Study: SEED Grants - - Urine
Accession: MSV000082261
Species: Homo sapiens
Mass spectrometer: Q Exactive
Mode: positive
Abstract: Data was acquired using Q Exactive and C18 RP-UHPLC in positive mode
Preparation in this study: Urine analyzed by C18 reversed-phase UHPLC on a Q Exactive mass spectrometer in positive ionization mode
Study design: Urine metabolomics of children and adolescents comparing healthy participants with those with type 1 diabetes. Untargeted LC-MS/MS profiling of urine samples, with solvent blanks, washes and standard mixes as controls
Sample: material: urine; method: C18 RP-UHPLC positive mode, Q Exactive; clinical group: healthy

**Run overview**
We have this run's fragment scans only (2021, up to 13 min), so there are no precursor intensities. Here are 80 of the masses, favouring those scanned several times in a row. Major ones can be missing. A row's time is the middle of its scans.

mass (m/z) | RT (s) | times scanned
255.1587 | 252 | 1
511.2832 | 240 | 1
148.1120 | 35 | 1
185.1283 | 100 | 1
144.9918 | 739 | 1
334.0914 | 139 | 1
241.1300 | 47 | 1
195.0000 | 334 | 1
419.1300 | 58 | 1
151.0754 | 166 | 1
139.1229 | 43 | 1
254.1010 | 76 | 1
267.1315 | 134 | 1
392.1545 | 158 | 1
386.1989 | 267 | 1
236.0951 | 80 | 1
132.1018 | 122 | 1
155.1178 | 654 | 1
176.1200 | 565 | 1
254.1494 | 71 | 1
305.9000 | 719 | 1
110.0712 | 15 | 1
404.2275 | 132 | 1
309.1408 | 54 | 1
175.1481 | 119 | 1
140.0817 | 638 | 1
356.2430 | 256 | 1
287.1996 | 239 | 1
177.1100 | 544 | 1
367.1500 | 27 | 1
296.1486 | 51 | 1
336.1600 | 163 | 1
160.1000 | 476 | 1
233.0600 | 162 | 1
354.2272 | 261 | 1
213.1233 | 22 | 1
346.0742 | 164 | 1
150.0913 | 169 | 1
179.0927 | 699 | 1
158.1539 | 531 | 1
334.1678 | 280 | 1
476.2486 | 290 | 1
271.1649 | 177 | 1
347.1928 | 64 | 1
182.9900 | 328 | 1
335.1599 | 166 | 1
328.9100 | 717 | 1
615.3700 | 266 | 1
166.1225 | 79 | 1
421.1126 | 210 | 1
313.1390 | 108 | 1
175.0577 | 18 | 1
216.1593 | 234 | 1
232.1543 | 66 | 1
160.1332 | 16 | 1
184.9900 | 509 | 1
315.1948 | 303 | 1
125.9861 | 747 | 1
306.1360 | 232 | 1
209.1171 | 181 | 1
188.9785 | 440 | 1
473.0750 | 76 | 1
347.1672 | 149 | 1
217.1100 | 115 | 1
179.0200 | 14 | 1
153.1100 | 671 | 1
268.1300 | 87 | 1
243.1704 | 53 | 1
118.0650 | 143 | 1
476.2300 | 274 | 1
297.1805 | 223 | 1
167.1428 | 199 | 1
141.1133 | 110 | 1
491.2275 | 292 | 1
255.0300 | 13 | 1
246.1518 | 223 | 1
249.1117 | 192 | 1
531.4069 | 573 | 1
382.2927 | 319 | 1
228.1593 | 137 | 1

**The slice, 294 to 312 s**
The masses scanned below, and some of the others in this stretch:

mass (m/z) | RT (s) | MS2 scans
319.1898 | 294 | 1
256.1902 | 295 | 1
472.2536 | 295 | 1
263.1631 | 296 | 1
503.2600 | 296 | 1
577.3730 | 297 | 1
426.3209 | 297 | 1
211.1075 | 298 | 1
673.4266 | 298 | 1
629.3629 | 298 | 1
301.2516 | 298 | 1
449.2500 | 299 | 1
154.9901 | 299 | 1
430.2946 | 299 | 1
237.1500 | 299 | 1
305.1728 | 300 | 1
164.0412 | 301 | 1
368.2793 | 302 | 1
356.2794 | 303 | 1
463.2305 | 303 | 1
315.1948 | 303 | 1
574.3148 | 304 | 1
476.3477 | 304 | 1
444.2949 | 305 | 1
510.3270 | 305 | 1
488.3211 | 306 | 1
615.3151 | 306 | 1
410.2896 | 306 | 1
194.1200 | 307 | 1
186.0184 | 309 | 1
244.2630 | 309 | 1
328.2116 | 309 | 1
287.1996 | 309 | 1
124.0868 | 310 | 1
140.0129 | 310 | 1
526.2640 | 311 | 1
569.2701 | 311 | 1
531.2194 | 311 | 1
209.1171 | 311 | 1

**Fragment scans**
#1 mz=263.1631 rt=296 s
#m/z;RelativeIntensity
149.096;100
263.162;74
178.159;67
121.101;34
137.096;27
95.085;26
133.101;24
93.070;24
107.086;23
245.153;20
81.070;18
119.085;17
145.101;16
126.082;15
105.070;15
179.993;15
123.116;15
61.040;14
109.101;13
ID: Ion formula probably C16H23O3+. Confidence 0.86.

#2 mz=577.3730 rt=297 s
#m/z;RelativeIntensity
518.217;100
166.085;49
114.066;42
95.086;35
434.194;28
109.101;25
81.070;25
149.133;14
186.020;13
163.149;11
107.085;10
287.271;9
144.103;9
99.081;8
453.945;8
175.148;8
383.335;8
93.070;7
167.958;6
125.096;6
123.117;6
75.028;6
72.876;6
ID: Ion formula probably C33H53O8+.

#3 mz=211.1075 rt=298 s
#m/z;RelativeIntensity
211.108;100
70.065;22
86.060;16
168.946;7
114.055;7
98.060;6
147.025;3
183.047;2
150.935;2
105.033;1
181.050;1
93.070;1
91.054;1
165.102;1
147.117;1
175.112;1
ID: [M+H]+ of C10H14N2O3; a weak lead is Cyclic-Pro-hyp, O=C1C2CC(O)CN2C(=O)C2CCCN12 or something close to it. Confidence 0.58. Likely class: Carboxylic acids and derivatives.

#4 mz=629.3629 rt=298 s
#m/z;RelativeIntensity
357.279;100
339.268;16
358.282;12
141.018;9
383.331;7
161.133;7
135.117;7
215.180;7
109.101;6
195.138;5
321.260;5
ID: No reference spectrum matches. Ranked ion formulas (unconfirmed): C31H53N2O11+ 0.15. By mass alone: 161.133 C12H17+, 135.117 C10H15+, 109.101 C8H13+.

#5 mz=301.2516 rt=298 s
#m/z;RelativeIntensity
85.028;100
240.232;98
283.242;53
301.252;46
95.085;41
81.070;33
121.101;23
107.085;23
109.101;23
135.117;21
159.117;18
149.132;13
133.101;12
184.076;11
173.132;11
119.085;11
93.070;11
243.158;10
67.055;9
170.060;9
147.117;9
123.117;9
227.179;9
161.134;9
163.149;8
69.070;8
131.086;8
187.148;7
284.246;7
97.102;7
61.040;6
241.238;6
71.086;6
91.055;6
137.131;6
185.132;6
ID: Ion C21H33O+, likely [M+H]+ of C21H32O; structure open. Confidence 0.81. Likely class: Steroids and steroid derivatives.

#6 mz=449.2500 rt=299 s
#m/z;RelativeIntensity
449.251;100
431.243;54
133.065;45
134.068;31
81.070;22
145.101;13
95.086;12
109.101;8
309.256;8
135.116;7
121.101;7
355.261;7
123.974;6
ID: Ion C23H38NaO7+, likely [M+Na]+ of C23H38O7; structure open. This scan alone may not settle the call. Confidence 0.87.
Chance of each structure for C23H38O7 [M+Na]+:
  0.08 CCCCCC(O)C=CC1C2CC(OO2)C1CC=CCCCC(=O)OCC(O)CO
  0.06 2-glyceryl-prostaglandin H2, CCCCCC(O)C=CC1C2CC(OO2)C1CC=CCCCC(=O)OC(CO)CO
  0.04 Prostaglandin E2-1-glyceryl ester, CCCCCC(O)C=CC1C(O)CC(=O)C1CC=CCCCC(=O)OCC(O)CO
  0.82 other

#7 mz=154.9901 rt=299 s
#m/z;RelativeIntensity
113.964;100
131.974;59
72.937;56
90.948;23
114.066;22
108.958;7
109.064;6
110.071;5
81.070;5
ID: Reads as inorganic or metal-containing ion. Confidence 0.80.

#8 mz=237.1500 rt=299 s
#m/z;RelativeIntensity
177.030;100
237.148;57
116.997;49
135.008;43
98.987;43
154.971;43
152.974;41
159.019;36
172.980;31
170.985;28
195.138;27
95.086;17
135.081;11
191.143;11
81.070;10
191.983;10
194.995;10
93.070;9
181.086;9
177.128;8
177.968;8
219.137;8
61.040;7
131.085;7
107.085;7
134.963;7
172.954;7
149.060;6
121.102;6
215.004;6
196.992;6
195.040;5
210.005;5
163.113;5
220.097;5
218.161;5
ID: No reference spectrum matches. Formula: undetermined. By mass alone: 135.081 C9H11O+, 131.085 C10H11+, 95.086 C7H11+, 93.070 C7H9+, 81.070 C6H9+.

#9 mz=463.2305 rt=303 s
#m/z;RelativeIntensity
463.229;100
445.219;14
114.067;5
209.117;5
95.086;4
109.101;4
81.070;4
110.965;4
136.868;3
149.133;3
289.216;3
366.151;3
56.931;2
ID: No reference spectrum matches. Formula: undetermined. Neutral losses: H2O to 445.219. By mass alone: 149.133 C11H17+, 109.101 C8H13+, 95.086 C7H11+, 81.070 C6H9+.

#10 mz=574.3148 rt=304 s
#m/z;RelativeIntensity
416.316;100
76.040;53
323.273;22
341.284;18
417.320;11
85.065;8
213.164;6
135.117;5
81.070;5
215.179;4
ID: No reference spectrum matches. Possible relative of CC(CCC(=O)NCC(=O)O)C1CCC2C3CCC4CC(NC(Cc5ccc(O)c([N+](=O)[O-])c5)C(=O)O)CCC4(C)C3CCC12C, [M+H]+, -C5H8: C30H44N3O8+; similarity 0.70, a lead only. Ranked ion formulas (unconfirmed): C35H44NO6+ 0.40; C28H49NO9P+ 0.40; C27H48N3O8S+ 0.16. By mass alone: 135.117 C10H15+, 85.065 C5H9O+, 81.070 C6H9+, 76.040 C2H6NO2+.

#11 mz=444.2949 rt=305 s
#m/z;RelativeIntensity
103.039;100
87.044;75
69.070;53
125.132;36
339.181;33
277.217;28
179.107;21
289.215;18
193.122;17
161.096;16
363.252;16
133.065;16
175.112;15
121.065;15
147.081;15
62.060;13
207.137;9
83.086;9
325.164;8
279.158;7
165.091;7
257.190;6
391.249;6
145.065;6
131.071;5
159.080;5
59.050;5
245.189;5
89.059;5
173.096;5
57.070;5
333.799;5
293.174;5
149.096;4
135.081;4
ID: Assigned product ions: 277.217 C18H29O2+, 179.107 C11H15O2+, 125.132 C9H17+, 103.039 C4H7O3+, 87.044 C4H7O2+, 69.070 C5H9+. Ion formula probably C23H42NO7+. Confidence 0.76.

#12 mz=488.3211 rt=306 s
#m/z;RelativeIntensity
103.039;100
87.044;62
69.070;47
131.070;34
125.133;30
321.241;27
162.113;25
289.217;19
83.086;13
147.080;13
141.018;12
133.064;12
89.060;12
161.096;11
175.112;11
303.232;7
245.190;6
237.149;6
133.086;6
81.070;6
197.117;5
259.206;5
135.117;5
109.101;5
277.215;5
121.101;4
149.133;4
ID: Assigned ions: 131.070 C6H11O3+, 103.039 C4H7O3+, 87.044 C4H7O2+, 69.070 C5H9+. Ion formula probably C25H46NO8+. Confidence 0.78.

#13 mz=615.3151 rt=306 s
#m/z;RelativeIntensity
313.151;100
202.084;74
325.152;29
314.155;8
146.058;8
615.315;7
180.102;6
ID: [M+Na]+ of C33H44N4O6, probably Urobilinogen, CCC1=C(C)C(Cc2[nH]c(Cc3[nH]c(CC4NC(=O)C(C)=C4CC)c(C)c3CCC(=O)O)c(CCC(=O)O)c2C)NC1=O. Confidence 0.74. Likely class: Tetrapyrroles and derivatives.
Chance of each structure for C33H44N4O6 [M+Na]+:
  0.74 Urobilinogen, CCC1=C(C)C(Cc2[nH]c(Cc3[nH]c(CC4NC(=O)C(C)=C4CC)c(C)c3CCC(=O)O)c(CCC(=O)O)c2C)NC1=O
  0.08 CCC1=C(C)C(Cc2[nH]c(Cc3[nH]c(CC4NC(=O)C(CC)=C4C)c(C)c3CCC(=O)O)c(CCC(=O)O)c2C)NC1=O
  0.18 other

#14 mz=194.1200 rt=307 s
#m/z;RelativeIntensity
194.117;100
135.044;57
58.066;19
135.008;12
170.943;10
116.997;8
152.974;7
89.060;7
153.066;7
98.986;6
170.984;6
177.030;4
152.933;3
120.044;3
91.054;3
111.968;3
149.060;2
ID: Assigned ions: 149.060 C9H9O2+, 135.044 C8H7O2+, 120.044 C7H6NO+, 91.054 C7H7+, 58.066 C3H8N+. Ion C11H16NO2+, likely [M+H]+ of C11H15NO2; structure open. Confidence 0.84.

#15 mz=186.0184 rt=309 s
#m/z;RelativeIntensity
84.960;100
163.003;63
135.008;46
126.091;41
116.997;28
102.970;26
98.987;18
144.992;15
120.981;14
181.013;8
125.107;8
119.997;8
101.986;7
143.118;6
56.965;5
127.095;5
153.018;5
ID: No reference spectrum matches. Formula: undetermined.

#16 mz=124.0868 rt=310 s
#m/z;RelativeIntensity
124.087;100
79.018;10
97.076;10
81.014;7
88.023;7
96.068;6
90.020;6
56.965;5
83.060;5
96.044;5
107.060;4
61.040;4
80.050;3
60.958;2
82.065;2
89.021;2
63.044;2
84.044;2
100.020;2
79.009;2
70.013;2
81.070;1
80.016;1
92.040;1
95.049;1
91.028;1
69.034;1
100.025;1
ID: Peaks explained: 107.060 C6H7N2+, 97.076 C5H9N2+, 83.060 C4H7N2+. Ion formula C6H10N3+; adduct and structure open.

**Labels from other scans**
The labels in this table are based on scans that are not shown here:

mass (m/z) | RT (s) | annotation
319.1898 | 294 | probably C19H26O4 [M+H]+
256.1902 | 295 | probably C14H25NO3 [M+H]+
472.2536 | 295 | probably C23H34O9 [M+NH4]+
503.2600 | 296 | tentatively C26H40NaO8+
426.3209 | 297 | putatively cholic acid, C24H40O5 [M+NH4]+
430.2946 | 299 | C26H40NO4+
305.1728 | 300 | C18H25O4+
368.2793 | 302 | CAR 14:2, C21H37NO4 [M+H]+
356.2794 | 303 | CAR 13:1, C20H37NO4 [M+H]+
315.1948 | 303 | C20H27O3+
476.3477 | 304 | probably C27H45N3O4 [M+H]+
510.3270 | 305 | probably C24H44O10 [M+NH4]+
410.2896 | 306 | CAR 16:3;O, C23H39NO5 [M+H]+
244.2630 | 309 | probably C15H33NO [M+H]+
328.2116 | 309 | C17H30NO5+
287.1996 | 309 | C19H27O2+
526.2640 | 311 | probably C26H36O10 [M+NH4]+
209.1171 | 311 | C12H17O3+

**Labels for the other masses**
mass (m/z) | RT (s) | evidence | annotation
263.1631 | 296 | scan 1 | tentatively C16H23O3+
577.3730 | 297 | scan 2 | tentatively C33H53O8+
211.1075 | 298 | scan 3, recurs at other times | tentatively Cyclic-Pro-hyp or an isomer, C10H14N2O3 [M+H]+ (perhaps background, or a peak's tail)
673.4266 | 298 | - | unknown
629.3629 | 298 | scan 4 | unknown
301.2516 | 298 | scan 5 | probably C21H32O [M+H]+
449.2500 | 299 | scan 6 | probably C23H38O7 [M+Na]+
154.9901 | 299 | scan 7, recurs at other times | probably an inorganic or metal-containing ion (perhaps background, or a peak's tail)
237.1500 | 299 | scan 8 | unknown
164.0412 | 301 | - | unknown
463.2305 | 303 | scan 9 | unknown
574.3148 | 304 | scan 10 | unknown
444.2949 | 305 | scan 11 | tentatively C23H42NO7+
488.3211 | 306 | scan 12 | tentatively C25H46NO8+
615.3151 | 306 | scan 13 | likely Urobilinogen, C33H44N4O6 [M+Na]+
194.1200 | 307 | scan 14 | probably C11H15NO2 [M+H]+
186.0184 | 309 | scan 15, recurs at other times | unknown (perhaps background, or a peak's tail)
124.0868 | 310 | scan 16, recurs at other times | probably C6H10N3+ (perhaps background, or a peak's tail)
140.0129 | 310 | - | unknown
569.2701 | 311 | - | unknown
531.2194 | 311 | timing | probably [M+Na]+ of the molecule that gives 526.2640 (C26H36O10)

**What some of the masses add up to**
- At 311 s, 2 masses probably come from one molecule, C26H36O10: 526.2640 [M+NH4]+ and 531.2194 [M+Na]+.